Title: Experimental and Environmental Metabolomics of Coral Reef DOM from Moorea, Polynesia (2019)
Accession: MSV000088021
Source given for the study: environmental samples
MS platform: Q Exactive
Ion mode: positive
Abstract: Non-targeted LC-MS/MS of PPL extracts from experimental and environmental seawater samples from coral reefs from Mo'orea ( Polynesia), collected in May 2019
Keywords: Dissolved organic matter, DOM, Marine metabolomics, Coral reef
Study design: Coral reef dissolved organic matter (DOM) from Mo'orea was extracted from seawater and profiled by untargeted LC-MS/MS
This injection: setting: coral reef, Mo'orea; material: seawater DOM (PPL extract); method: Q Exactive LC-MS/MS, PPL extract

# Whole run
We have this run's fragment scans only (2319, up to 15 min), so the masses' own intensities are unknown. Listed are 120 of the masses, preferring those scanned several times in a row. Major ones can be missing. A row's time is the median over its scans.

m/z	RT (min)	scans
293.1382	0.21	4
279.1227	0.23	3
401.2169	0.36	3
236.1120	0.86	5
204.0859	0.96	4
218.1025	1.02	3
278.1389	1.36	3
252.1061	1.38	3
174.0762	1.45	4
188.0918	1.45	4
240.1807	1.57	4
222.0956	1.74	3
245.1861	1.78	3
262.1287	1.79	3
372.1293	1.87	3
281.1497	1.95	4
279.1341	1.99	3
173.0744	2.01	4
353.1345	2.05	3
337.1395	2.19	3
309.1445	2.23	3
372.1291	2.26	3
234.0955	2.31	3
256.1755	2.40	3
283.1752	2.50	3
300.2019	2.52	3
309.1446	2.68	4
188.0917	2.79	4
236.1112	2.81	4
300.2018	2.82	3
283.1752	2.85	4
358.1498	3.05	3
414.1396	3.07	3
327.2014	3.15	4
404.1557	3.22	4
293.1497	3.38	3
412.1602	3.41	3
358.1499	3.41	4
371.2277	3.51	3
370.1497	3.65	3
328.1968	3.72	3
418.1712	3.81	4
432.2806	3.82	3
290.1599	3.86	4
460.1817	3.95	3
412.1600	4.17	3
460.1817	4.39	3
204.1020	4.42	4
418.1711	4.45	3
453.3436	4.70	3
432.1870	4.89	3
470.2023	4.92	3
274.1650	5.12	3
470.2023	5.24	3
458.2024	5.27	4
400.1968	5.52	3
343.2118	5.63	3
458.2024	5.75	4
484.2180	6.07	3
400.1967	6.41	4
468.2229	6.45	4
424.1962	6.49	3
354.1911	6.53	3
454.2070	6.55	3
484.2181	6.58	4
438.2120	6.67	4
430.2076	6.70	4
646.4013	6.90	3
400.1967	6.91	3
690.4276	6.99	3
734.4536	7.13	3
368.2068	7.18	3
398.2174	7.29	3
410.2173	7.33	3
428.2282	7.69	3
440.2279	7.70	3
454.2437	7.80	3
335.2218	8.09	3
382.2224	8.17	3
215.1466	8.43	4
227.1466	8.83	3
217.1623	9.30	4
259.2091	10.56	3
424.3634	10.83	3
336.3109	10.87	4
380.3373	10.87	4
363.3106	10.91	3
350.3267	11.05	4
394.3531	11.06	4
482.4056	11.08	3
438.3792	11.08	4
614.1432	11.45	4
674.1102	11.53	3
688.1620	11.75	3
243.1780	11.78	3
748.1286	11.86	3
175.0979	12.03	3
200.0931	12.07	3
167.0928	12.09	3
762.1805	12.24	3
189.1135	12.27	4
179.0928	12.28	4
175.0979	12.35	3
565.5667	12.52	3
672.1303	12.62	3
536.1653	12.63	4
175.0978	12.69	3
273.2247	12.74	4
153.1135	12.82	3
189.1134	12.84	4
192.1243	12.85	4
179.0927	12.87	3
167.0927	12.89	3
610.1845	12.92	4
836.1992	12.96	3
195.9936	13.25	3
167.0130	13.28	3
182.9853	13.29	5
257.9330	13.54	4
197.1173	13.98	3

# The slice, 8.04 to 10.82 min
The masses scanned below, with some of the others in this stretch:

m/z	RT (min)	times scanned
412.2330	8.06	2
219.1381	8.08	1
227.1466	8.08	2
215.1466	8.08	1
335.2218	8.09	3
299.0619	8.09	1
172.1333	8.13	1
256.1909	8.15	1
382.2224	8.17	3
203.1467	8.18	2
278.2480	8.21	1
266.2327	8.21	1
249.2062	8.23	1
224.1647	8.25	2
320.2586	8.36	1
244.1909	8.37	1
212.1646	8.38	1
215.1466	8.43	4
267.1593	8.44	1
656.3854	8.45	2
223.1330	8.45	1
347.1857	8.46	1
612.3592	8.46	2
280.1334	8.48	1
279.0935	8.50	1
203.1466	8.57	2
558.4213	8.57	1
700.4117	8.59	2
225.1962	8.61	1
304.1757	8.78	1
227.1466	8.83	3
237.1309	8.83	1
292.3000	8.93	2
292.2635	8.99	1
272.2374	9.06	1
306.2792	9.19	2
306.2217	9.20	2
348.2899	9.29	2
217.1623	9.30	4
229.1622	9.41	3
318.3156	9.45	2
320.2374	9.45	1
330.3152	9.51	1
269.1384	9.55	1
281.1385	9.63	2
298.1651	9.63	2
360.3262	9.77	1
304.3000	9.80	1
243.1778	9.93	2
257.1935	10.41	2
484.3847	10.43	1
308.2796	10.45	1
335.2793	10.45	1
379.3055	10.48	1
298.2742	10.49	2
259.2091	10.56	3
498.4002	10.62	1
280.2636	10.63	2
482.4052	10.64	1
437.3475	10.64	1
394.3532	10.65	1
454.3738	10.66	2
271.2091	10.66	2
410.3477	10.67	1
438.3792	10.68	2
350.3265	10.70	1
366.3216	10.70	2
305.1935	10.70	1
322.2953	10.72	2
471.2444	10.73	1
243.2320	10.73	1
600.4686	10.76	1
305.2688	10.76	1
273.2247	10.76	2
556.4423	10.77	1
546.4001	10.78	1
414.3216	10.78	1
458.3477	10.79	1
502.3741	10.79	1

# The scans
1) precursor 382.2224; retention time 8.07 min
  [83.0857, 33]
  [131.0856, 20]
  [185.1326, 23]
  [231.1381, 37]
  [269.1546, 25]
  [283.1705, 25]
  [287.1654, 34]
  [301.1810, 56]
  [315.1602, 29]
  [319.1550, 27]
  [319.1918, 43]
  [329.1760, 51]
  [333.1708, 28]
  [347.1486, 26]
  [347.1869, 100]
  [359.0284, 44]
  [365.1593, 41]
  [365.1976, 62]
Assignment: C20H32NO6+; most likely C20H28O6 as [M+NH4]+. No structure assigned. Confidence 0.96.
Assigned peaks: 83.0857 C6H11+ | 131.0856 C10H11+ | 185.1326 C14H17+ | 231.1381 C15H19O2+ | 269.1546 C18H21O2+ | 283.1705 C19H23O2+ | 287.1654 C18H23O3+ | 301.1810 C19H25O3+ | 315.1602 C19H23O4+ | 319.1550 C18H23O5+ | 319.1918 C19H27O4+ | 329.1760 C20H25O4+ | 333.1708 C19H25O5+ | 347.1869 C20H27O5+ | 365.1976 C20H29O6+

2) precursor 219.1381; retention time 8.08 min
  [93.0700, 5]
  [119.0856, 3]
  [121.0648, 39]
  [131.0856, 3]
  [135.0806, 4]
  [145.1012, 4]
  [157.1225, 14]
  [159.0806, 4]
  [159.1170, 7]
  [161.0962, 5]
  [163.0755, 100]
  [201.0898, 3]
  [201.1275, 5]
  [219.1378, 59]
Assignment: Ion formula C14H19O2+; adduct and structure open. Confidence 1.00.
Assigned peaks: 93.0700 C7H9+ | 121.0648 C8H9O+ | 135.0806 C9H11O+ | 159.1170 C12H15+ | 161.0962 C11H13O+ | 163.0755 C10H11O2+ | 201.1275 C14H17O+ | 219.1378 C14H19O2+ (precursor)

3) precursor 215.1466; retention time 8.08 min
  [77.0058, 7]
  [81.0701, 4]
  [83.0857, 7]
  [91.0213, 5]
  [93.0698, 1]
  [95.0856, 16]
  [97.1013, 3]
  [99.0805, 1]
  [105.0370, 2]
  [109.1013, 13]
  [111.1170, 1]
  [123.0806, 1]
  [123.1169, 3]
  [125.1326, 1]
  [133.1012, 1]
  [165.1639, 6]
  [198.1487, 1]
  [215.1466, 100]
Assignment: C12H23OS+; most likely C12H22OS as [M+H]+. No structure assigned. Confidence 0.92.
Assigned peaks: 77.0058 C2H5OS+ | 81.0701 C6H9+ | 83.0857 C6H11+ | 91.0213 C3H7OS+ | 93.0698 C7H9+ | 95.0856 C7H11+ | 97.1013 C7H13+ | 99.0805 C6H11O+ | 105.0370 C4H9OS+ | 109.1013 C8H13+ | 111.1170 C8H15+ | 123.0806 C8H11O+ | 123.1169 C9H15+ | 125.1326 C9H17+ | 133.1012 C10H13+ | 165.1639 C12H21+ | 215.1466 C12H23OS+ (precursor)

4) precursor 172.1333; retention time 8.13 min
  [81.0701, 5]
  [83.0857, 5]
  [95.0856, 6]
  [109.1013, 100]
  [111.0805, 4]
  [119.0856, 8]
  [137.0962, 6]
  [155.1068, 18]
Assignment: C9H18NO2+; most likely C9H14O2 as [M+NH4]+. No structure assigned. Confidence 0.83.
Assigned peaks: 81.0701 C6H9+ | 83.0857 C6H11+ | 95.0856 C7H11+ | 109.1013 C8H13+ | 119.0856 C9H11+ | 137.0962 C9H13O+ | 155.1068 C9H15O2+

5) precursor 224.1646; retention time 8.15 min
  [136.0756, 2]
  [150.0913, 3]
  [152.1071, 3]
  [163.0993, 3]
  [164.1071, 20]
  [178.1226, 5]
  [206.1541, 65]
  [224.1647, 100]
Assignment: Ion formula C13H22NO2+; adduct and structure open. Confidence 1.00.
Assigned peaks: 150.0913 C9H12NO+ | 152.1071 C9H14NO+ | 164.1071 C10H14NO+ | 178.1226 C11H16NO+ | 206.1541 C13H20NO+ | 224.1647 C13H22NO2+ (precursor)

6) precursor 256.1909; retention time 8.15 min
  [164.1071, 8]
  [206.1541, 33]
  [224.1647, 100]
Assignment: C14H26NO3+; most likely C14H25NO3 as [M+H]+. No structure assigned. Confidence 0.96.
Assigned peaks: 206.1541 C13H20NO+ | 224.1647 C13H22NO2+

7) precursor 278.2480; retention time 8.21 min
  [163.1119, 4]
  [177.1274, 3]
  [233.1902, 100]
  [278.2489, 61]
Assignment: Ion formula C18H32NO+; adduct and structure open. Confidence 1.00. Class: Benzene and substituted derivatives.
Assigned peaks: 163.1119 C11H15O+ | 233.1902 C16H25O+ | 278.2489 C18H32NO+ (precursor)

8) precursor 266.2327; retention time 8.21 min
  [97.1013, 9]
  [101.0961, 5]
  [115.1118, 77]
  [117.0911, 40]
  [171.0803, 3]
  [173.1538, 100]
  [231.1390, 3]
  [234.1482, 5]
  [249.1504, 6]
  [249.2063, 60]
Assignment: [M+NH4]+ of C13H28O4, probably Tri(propylene glycol) butyl ether, CCCCOCC(C)OCC(C)OCC(C)O. Confidence 0.70.
Chance of each structure for C13H28O4 [M+NH4]+: Tri(propylene glycol) butyl ether, CCCCOCC(C)OCC(C)OCC(C)O 70% | 3-[3-(3-butoxypropoxy)propoxy]propan-1-ol, CCCCOCCCOCCCOCCCO 8% | other 22%
Assigned peaks: 97.1013 C7H13+ | 101.0961 C6H13O+ | 115.1118 C7H15O+ from *C(C)COCCCC | 117.0911 C6H13O2+ from *CC(C)OCC(C)O | 173.1538 C10H21O2+ from *C(C)COC(C)COCCCC | 249.2063 C13H29O4+

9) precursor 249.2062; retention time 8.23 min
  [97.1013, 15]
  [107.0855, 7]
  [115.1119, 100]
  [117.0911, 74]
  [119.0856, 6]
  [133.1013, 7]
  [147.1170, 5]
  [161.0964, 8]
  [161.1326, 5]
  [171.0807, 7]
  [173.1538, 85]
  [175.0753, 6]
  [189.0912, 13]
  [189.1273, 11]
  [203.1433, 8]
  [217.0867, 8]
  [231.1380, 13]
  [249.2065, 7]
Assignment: Comes out with scan 8, and the two masses fit one molecule, C13H28O4, as [M+NH4]+ there and [M+H]+ here. The ion is then C13H29O4+.
Assigned peaks: 97.1013 C7H13+ | 107.0855 C8H11+ | 115.1119 C7H15O+ | 117.0911 C6H13O2+ | 119.0856 C9H11+ | 133.1013 C10H13+ | 147.1170 C11H15+ | 161.1326 C12H17+ | 173.1538 C10H21O2+ | 249.2065 C13H29O4+ (precursor)

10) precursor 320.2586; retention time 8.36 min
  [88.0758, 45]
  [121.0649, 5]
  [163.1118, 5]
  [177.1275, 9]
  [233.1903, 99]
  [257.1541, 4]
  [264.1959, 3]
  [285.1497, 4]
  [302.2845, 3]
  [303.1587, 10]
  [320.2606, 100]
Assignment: C20H34NO2+; most likely C20H33NO2 as [M+H]+. No structure assigned. Confidence 0.97. Class: Benzene and substituted derivatives.
Chance of each structure for C20H33NO2 [M+H]+: Cc1cc(C(C)(C)CC(C)(C)C)cc(CN2CCOCC2)c1O 13% | other 87%
Assigned peaks: 88.0758 C4H10NO+ | 121.0649 C8H9O+ | 163.1118 C11H15O+ | 177.1275 C12H17O+ | 233.1903 C16H25O+ | 320.2606 C20H34NO2+ (precursor)

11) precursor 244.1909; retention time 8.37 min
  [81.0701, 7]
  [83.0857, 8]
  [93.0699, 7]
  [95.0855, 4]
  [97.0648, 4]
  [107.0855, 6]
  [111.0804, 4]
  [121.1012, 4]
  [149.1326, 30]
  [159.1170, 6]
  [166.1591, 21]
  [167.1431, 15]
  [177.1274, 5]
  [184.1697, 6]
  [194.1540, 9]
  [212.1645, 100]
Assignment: C13H26NO3+; most likely C13H25NO3 as [M+H]+. No structure assigned. Confidence 1.00. Class: Fatty Acyls.
Assigned peaks: 81.0701 C6H9+ | 83.0857 C6H11+ | 93.0699 C7H9+ | 97.0648 C6H9O+ | 107.0855 C8H11+ | 149.1326 C11H17+ | 159.1170 C12H15+ | 166.1591 C11H20N+ | 167.1431 C11H19O+ | 177.1274 C12H17O+ | 184.1697 C11H22NO+ | 194.1540 C12H20NO+ | 212.1645 C12H22NO2+

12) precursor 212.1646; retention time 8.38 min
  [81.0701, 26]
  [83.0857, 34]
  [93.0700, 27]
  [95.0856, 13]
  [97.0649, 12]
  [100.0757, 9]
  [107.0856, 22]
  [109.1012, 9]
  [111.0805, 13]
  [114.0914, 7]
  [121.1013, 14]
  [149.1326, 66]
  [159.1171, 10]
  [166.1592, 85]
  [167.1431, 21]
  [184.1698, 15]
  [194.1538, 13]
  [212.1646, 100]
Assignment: Ion formula C12H22NO2+; adduct and structure open. Confidence 1.00.
Assigned peaks: 81.0701 C6H9+ | 83.0857 C6H11+ | 93.0700 C7H9+ | 95.0856 C7H11+ | 97.0649 C6H9O+ | 100.0757 C5H10NO+ | 107.0856 C8H11+ | 109.1012 C8H13+ | 111.0805 C7H11O+ | 114.0914 C6H12NO+ | 121.1013 C9H13+ | 149.1326 C11H17+ | 159.1171 C12H15+ | 166.1592 C11H20N+ | 167.1431 C11H19O+ | 184.1698 C11H22NO+ | 194.1538 C12H20NO+ | 212.1646 C12H22NO2+ (precursor)

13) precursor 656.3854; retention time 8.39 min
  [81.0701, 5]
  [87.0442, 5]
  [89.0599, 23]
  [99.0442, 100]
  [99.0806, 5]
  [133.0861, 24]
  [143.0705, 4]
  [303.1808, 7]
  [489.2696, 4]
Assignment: C30H58NO14+; most likely C30H54O14 as [M+NH4]+. No structure assigned. Confidence 0.97. Class: Carboxylic acids and derivatives.
Assigned peaks: 81.0701 C6H9+ | 87.0442 C4H7O2+ | 89.0599 C4H9O2+ | 99.0442 C5H7O2+ | 99.0806 C6H11O+ | 133.0861 C6H13O3+ | 143.0705 C7H11O3+ | 303.1808 C15H27O6+

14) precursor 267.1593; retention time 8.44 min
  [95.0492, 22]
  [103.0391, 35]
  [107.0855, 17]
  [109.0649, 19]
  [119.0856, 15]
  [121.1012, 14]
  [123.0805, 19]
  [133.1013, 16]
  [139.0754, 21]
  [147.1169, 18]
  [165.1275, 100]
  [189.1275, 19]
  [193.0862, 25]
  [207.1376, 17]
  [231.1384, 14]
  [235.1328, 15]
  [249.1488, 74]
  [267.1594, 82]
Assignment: Ion formula C15H23O4+; adduct and structure open. Confidence 1.00.
Assigned peaks: 95.0492 C6H7O+ | 103.0391 C4H7O3+ | 107.0855 C8H11+ | 109.0649 C7H9O+ | 119.0856 C9H11+ | 121.1012 C9H13+ | 123.0805 C8H11O+ | 133.1013 C10H13+ | 139.0754 C8H11O2+ | 147.1169 C11H15+ | 165.1275 C11H17O+ | 189.1275 C13H17O+ | 193.0862 C11H13O3+ | 207.1376 C13H19O2+ | 231.1384 C15H19O2+ | 235.1328 C14H19O3+ | 249.1488 C15H21O3+ | 267.1594 C15H23O4+ (precursor)

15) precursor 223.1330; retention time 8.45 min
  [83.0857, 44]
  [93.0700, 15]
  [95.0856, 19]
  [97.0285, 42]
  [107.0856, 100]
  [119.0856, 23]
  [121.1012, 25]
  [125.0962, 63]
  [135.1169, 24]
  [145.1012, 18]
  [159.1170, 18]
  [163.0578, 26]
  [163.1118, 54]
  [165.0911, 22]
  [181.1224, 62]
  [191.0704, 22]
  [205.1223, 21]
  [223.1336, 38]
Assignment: Ion formula C13H19O3+; adduct and structure open. Confidence 1.00.
Assigned peaks: 83.0857 C6H11+ | 93.0700 C7H9+ | 95.0856 C7H11+ | 97.0285 C5H5O2+ | 107.0856 C8H11+ | 119.0856 C9H11+ | 121.1012 C9H13+ | 125.0962 C8H13O+ | 135.1169 C10H15+ | 145.1012 C11H13+ | 159.1170 C12H15+ | 163.1118 C11H15O+ | 165.0911 C10H13O2+ | 181.1224 C11H17O2+ | 205.1223 C13H17O2+ | 223.1336 C13H19O3+ (precursor)

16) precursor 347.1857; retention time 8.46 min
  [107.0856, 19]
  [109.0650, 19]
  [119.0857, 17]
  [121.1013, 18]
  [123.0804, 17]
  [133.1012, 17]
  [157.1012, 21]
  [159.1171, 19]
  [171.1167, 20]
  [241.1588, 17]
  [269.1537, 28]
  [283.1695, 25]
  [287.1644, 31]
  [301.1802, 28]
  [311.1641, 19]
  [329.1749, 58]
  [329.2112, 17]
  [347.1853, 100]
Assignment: Ion formula C20H27O5+; adduct and structure open. Confidence 1.00.
Assigned peaks: 107.0856 C8H11+ | 109.0650 C7H9O+ | 119.0857 C9H11+ | 121.1013 C9H13+ | 123.0804 C8H11O+ | 133.1012 C10H13+ | 157.1012 C12H13+ | 159.1171 C12H15+ | 171.1167 C13H15+ | 241.1588 C17H21O+ | 269.1537 C18H21O2+ | 283.1695 C19H23O2+ | 287.1644 C18H23O3+ | 301.1802 C19H25O3+ | 311.1641 C20H23O3+ | 329.1749 C20H25O4+ | 347.1853 C20H27O5+ (precursor)

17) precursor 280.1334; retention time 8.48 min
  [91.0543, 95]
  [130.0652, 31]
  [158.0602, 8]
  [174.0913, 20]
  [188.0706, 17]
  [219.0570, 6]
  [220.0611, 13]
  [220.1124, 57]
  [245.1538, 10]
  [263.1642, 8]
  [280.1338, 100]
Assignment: C18H18NO2+; most likely C18H17NO2 as [M+H]+. No structure assigned. Confidence 0.86.
Chance of each structure for C18H17NO2 [M+H]+: benzyl 3-(1H-indol-3-yl)propanoate, O=C(CCc1c[nH]c2ccccc12)OCc1ccccc1 12% | other 88%
Assigned peaks: 91.0543 C7H7+ | 130.0652 C9H8N+ | 158.0602 C10H8NO+ | 174.0913 C11H12NO+ | 188.0706 C11H10NO2+ | 220.1124 C16H14N+ | 280.1338 C18H18NO2+ (precursor)

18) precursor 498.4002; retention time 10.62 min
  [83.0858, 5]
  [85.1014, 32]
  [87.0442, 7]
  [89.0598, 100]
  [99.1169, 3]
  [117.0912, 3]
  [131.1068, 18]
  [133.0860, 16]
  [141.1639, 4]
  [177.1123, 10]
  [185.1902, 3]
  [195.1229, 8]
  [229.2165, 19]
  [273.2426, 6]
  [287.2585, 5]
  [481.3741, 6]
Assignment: Tentatively CCCCCCCCCCCOCCOCCOCCOCCOCCOCCOCCO or a related isomer (C25H52O8, [M+NH4]+). Confidence 0.51. Class: Organooxygen compounds.
Assigned peaks: 83.0858 C6H11+ | 85.1014 C6H13+ | 87.0442 C4H7O2+ | 89.0598 C4H9O2+ | 131.1068 C7H15O2+ | 133.0860 C6H13O3+ | 177.1123 C8H17O4+ | 195.1229 C8H19O5+ | 229.2165 C14H29O2+ | 273.2426 C16H33O3+ | 481.3741 C25H53O8+

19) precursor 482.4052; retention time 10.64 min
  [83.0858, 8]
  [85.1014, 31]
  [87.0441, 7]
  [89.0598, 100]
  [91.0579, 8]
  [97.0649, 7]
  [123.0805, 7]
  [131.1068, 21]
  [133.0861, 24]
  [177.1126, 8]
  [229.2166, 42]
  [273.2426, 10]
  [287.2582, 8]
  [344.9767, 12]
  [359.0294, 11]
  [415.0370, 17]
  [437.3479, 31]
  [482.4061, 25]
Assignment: Tentative composition C25H56NO7+. A better scan would help confirm this. Confidence 0.74.
Chance of each structure for C25H52O7 [M+NH4]+: CCCCCCCCCCCCCOCCOCCOCCOCCOCCOCCO 22% | other 78%
Assigned peaks: 83.0858 C6H11+ | 85.1014 C6H13+ | 87.0441 C4H7O2+ | 97.0649 C6H9O+ | 123.0805 C8H11O+ | 131.1068 C7H15O2+ | 229.2166 C14H29O2+ | 437.3479 C23H49O7+ | 482.4061 C25H56NO7+ (precursor)

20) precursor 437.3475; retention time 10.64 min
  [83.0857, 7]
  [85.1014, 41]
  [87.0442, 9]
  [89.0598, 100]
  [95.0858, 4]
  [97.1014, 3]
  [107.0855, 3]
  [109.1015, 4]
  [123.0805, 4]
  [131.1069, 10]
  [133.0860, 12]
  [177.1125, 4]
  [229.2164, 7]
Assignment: Tentatively CCCCCCCCCCCOCCOCCOCCOCCOCCOCCO or a related isomer (C23H48O7, [M+H]+). Confidence 0.52. Class: Organooxygen compounds.
Assigned peaks: 83.0857 C6H11+ | 85.1014 C6H13+ | 87.0442 C4H7O2+ | 89.0598 C4H9O2+ | 131.1069 C7H15O2+ | 133.0860 C6H13O3+ | 177.1125 C8H17O4+ | 229.2164 C14H29O2+

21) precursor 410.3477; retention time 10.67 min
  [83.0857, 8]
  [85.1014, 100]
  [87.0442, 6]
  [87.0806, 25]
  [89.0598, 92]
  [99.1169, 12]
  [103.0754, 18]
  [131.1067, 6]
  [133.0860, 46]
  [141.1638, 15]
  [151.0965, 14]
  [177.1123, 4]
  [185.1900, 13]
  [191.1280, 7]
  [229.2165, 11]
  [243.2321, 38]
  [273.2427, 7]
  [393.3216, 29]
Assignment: Tentatively 2-[2-[2-[2-(2-undecoxyethoxy)ethoxy]ethoxy]ethoxy]ethanol, CCCCCCCCCCCOCCOCCOCCOCCOCCO or a related isomer (C21H44O6, [M+NH4]+). Confidence 0.50.
Assigned peaks: 83.0857 C6H11+ | 85.1014 C6H13+ | 87.0442 C4H7O2+ | 87.0806 C5H11O+ | 99.1169 C7H15+ | 103.0754 C5H11O2+ | 131.1067 C7H15O2+ | 141.1638 C10H21+ | 151.0965 C6H15O4+ | 185.1900 C12H25O+ | 191.1280 C9H19O4+ | 393.3216 C21H45O6+

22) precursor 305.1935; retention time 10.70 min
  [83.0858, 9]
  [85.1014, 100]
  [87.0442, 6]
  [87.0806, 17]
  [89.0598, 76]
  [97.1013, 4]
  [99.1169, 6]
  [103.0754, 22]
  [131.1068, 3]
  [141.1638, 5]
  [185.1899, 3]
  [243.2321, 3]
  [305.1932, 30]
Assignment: Tentative composition C19H29OS+. A better scan would help confirm this. Confidence 0.81.
Assigned peaks: 83.0858 C6H11+ | 85.1014 C6H13+ | 87.0806 C5H11O+ | 99.1169 C7H15+ | 141.1638 C10H21+ | 305.1932 C19H29OS+ (precursor)

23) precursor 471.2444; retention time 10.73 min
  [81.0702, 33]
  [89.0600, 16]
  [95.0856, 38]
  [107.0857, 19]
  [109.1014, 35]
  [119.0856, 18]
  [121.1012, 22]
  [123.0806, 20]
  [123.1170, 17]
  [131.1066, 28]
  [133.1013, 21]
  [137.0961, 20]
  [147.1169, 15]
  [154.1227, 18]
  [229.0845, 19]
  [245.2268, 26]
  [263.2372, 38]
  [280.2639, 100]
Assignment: By mass alone: 154.1227 C9H16NO+, 147.1169 C11H15+, 137.0961 C9H13O+, 133.1013 C10H13+, 131.1066 C7H15O2+, 123.1170 C9H15+, 123.0806 C8H11O+, 121.1012 C9H13+, 119.0856 C9H11+, 109.1014 C8H13+, 107.0857 C8H11+, 95.0856 C7H11+, 89.0600 C4H9O2+, 81.0702 C6H9+. Formula candidates: C21H35N4O8+ 0.11.

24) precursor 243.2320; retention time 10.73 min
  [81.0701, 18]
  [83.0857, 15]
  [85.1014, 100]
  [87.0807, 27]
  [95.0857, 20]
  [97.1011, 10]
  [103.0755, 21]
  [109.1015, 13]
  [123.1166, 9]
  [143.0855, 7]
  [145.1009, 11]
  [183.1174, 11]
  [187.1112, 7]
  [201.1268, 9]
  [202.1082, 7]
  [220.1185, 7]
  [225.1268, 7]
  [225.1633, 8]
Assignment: C15H31O2+; most likely C15H30O2 as [M+H]+. No structure assigned. A better scan would help confirm this. Confidence 0.72.
Assigned peaks: 81.0701 C6H9+ | 83.0857 C6H11+ | 85.1014 C6H13+ | 87.0807 C5H11O+ | 95.0857 C7H11+ | 97.1011 C7H13+ | 103.0755 C5H11O2+ | 109.1015 C8H13+ | 123.1166 C9H15+

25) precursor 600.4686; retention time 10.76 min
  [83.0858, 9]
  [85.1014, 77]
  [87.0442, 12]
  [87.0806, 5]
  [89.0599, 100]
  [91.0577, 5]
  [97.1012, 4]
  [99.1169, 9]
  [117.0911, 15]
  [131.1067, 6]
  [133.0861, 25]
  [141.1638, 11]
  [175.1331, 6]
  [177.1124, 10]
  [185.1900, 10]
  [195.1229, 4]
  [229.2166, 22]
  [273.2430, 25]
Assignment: [M+NH4]+ of C30H62O10; probably Polidocanol, CCCCCCCCCCCCOCCOCCOCCOCCOCCOCCOCCOCCOCCO or a near isomer. Confidence 0.86. Class: Organooxygen compounds.
Assigned peaks: 83.0858 C6H11+ | 85.1014 C6H13+ | 87.0442 C4H7O2+ | 87.0806 C5H11O+ | 89.0599 C4H9O2+ | 99.1169 C7H15+ | 117.0911 C6H13O2+ | 131.1067 C7H15O2+ | 133.0861 C6H13O3+ | 141.1638 C10H21+ | 175.1331 C9H19O3+ | 177.1124 C8H17O4+ | 185.1900 C12H25O+ | 229.2166 C14H29O2+ | 273.2430 C16H33O3+

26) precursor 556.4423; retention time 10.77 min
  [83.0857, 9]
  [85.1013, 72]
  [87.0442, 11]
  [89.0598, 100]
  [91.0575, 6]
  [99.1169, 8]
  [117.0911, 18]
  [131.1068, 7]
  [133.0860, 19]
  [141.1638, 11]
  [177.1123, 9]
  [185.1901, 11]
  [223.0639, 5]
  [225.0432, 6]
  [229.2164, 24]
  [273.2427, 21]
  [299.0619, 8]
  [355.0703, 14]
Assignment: Tentatively Octaethylene glycol monododecyl ether, CCCCCCCCCCCCOCCOCCOCCOCCOCCOCCOCCOCCO or a related isomer (C28H58O9, [M+NH4]+). Confidence 0.51. Class: Organooxygen compounds.
Assigned peaks: 83.0857 C6H11+ | 85.1013 C6H13+ | 87.0442 C4H7O2+ | 89.0598 C4H9O2+ | 99.1169 C7H15+ | 117.0911 C6H13O2+ | 131.1068 C7H15O2+ | 133.0860 C6H13O3+ | 141.1638 C10H21+ | 177.1123 C8H17O4+ | 185.1901 C12H25O+ | 229.2164 C14H29O2+ | 273.2427 C16H33O3+

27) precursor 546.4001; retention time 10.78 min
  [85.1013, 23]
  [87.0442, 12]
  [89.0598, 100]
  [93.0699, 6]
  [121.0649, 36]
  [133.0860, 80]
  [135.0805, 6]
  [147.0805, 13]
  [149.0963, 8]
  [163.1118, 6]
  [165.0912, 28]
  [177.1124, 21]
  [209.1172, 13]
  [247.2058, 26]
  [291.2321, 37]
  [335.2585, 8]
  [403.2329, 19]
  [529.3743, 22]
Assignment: Tentatively CCCCCCCCCc1ccc(OCCOCCOCCOCCOCCOCCOCCO)cc1 or a related isomer (C29H52O8, [M+NH4]+). Confidence 0.52. Class: Benzene and substituted derivatives.
Chance of each structure for C29H52O8 [M+NH4]+: CCCCCCCCCc1ccc(OCCOCCOCCOCCOCCOCCOCCO)cc1 22% | CCCCCCC(C)(C)c1ccc(OCCOCCOCCOCCOCCOCCOCCO)cc1 18% | other 60%
Assigned peaks: 85.1013 C6H13+ | 87.0442 C4H7O2+ | 93.0699 C7H9+ | 121.0649 C8H9O+ | 135.0805 C9H11O+ | 147.0805 C10H11O+ | 149.0963 C10H13O+ | 163.1118 C11H15O+ | 165.0912 C10H13O2+ | 209.1172 C12H17O3+ | 247.2058 C17H27O+ | 291.2321 C19H31O2+ | 403.2329 C20H35O8+ | 529.3743 C29H53O8+

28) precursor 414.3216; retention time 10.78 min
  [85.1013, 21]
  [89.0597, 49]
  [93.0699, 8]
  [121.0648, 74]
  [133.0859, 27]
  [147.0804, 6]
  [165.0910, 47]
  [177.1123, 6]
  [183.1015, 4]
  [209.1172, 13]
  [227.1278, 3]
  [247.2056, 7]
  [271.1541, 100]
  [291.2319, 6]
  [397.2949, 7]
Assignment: C23H44NO5+; most likely C23H40O5 as [M+NH4]+. No structure assigned. Confidence 1.00.
Assigned peaks: 85.1013 C6H13+ | 93.0699 C7H9+ | 121.0648 C8H9O+ | 147.0804 C10H11O+ | 165.0910 C10H13O2+ | 183.1015 C10H15O3+ | 209.1172 C12H17O3+ | 271.1541 C14H23O5+ | 397.2949 C23H41O5+

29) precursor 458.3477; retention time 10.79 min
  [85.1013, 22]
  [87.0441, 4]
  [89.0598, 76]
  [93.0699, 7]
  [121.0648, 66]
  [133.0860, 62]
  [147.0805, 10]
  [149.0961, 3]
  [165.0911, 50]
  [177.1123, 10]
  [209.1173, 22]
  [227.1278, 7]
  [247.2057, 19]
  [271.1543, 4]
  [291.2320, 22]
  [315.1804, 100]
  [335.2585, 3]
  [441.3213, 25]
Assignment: C25H48NO6+; most likely C25H44O6 as [M+NH4]+. No structure assigned. Confidence 1.00. Class: Benzene and substituted derivatives.
Chance of each structure for C25H44O6 [M+NH4]+: CCCCCCC(C)(C)c1ccc(OCCOCCOCCOCCOCCO)cc1 28% | CCCCCCCCCc1ccc(OCCOCCOCCOCCOCCO)cc1 14% | other 58%
Assigned peaks: 85.1013 C6H13+ | 93.0699 C7H9+ | 121.0648 C8H9O+ | 147.0805 C10H11O+ | 165.0911 C10H13O2+ | 209.1173 C12H17O3+ | 227.1278 C12H19O4+ | 247.2057 C17H27O+ | 271.1543 C14H23O5+ | 315.1804 C16H27O6+ | 441.3213 C25H45O6+

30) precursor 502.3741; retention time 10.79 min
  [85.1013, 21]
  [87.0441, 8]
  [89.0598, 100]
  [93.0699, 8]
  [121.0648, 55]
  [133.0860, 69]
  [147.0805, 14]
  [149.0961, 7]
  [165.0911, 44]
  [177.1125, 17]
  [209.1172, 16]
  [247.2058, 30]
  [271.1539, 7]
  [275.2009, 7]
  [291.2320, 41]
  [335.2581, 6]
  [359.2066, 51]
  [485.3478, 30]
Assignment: C27H52NO7+; most likely C27H48O7 as [M+NH4]+. No structure assigned. Confidence 1.00. Class: Benzene and substituted derivatives.
Chance of each structure for C27H48O7 [M+NH4]+: CCCCCCC(C)(C)c1ccc(OCCOCCOCCOCCOCCOCCO)cc1 21% | CCCCCCCCCc1ccc(OCCOCCOCCOCCOCCOCCO)cc1 14% | other 65%
Assigned peaks: 85.1013 C6H13+ | 87.0441 C4H7O2+ | 93.0699 C7H9+ | 121.0648 C8H9O+ | 147.0805 C10H11O+ | 149.0961 C10H13O+ | 165.0911 C10H13O2+ | 209.1172 C12H17O3+ | 247.2058 C17H27O+ | 271.1539 C14H23O5+ | 275.2009 C18H27O2+ | 359.2066 C18H31O7+ | 485.3478 C27H49O7+

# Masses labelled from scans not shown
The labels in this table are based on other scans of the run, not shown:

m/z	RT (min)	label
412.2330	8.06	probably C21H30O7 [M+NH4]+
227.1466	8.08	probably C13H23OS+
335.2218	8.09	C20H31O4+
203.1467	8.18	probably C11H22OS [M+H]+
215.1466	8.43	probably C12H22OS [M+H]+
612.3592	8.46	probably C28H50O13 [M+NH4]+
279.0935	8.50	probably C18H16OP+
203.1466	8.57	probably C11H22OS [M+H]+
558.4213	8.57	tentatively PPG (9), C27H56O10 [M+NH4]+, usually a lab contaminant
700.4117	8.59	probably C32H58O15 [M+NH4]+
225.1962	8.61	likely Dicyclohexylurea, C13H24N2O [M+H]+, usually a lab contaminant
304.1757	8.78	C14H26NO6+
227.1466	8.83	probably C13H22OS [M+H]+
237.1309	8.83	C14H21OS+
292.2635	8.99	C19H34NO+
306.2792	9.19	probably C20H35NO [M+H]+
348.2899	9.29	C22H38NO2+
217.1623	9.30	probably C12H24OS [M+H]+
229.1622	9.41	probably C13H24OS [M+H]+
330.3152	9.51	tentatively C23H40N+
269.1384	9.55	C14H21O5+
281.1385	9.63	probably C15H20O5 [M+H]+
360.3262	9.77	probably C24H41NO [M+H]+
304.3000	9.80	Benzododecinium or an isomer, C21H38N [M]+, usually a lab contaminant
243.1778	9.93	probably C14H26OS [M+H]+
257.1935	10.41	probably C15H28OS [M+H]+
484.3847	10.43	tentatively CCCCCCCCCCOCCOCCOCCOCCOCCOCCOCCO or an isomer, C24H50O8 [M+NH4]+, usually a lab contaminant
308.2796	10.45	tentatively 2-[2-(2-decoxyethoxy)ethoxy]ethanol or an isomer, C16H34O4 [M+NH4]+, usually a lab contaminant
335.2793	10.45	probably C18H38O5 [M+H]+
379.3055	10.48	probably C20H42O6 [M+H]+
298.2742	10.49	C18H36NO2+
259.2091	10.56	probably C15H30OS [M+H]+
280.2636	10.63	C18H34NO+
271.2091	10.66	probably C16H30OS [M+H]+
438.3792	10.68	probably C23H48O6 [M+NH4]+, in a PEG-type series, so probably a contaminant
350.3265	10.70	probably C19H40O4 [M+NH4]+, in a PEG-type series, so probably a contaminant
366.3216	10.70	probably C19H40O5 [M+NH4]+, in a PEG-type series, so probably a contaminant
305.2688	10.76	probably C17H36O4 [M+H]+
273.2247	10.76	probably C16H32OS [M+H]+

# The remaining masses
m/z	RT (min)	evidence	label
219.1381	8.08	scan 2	C14H19O2+
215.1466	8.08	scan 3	probably C12H22OS [M+H]+
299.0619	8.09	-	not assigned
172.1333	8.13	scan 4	probably C9H14O2 [M+NH4]+
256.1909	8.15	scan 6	probably C14H25NO3 [M+H]+
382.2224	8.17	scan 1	probably C20H28O6 [M+NH4]+
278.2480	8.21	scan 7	C18H32NO+
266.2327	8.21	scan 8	likely Tri(propylene glycol) butyl ether, C13H28O4 [M+NH4]+, usually a lab contaminant
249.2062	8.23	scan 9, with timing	probably [M+H]+ of the molecule that gives 266.2327 (likely Tri(propylene glycol) butyl ether), usually a lab contaminant
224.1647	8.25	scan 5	C13H22NO2+
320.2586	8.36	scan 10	probably C20H33NO2 [M+H]+
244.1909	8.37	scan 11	probably C13H25NO3 [M+H]+
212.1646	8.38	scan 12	C12H22NO2+
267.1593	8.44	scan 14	C15H23O4+
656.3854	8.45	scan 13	probably C30H54O14 [M+NH4]+
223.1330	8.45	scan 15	C13H19O3+
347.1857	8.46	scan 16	C20H27O5+
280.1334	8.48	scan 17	probably C18H17NO2 [M+H]+
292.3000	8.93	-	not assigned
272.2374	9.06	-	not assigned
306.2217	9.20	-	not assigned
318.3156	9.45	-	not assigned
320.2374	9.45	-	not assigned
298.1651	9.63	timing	probably [M+NH4]+ of the molecule that gives 281.1385 (C15H20O5)
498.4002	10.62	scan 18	tentatively CCCCCCCCCCCOCCOCCOCCOCCOCCOCCOCCO or an isomer, C25H52O8 [M+NH4]+, usually a lab contaminant
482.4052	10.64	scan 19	tentatively C25H56NO7+, in a PEG-type series, so probably a contaminant
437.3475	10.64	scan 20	tentatively CCCCCCCCCCCOCCOCCOCCOCCOCCOCCO or an isomer, C23H48O7 [M+H]+, usually a lab contaminant
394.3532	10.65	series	probably an ethoxylated polymer, one of a series 44.026 Da apart in neutral mass
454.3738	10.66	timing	probably [M+NH4]+ of the molecule that gives 437.3475 (tentatively CCCCCCCCCCCOCCOCCOCCOCCOCCOCCO or an isomer), usually a lab contaminant
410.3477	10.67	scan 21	tentatively 2-[2-[2-[2-(2-undecoxyethoxy)ethoxy]ethoxy]ethoxy]ethanol or an isomer, C21H44O6 [M+NH4]+, usually a lab contaminant
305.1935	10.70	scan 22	tentatively C19H29OS+
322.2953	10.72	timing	probably [M+NH4]+ of the molecule that gives 305.2688 (C17H36O4)
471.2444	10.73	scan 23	not assigned
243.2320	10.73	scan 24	probably C15H30O2 [M+H]+
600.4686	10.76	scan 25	likely Polidocanol or an isomer, C30H62O10 [M+NH4]+, usually a lab contaminant
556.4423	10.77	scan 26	tentatively Octaethylene glycol monododecyl ether or an isomer, C28H58O9 [M+NH4]+, usually a lab contaminant
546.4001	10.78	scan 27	tentatively CCCCCCCCCc1ccc(OCCOCCOCCOCCOCCOCCOCCO)cc1 or an isomer, C29H52O8 [M+NH4]+, usually a lab contaminant
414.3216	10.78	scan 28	probably C23H40O5 [M+NH4]+, in a PEG-type series, so probably a contaminant
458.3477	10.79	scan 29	probably C25H44O6 [M+NH4]+, in a PEG-type series, so probably a contaminant
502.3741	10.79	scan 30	probably C27H48O7 [M+NH4]+, in a PEG-type series, so probably a contaminant

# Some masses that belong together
- At 8.21 min, 2 masses probably come from one molecule, likely Tri(propylene glycol) butyl ether (C13H28O4), usually a lab contaminant: 266.2327 [M+NH4]+ and 249.2062 [M+H]+.
- At 9.63 min, 2 masses probably come from one molecule, C15H20O5: 281.1385 [M+H]+ and 298.1651 [M+NH4]+.
- At 10.64 min, 2 masses probably come from one molecule, tentatively CCCCCCCCCCCOCCOCCOCCOCCOCCOCCO or an isomer (C23H48O7), usually a lab contaminant: 437.3475 [M+H]+ and 454.3738 [M+NH4]+.
- At 10.76 min, 2 masses probably come from one molecule, C17H36O4: 305.2688 [M+H]+ and 322.2953 [M+NH4]+.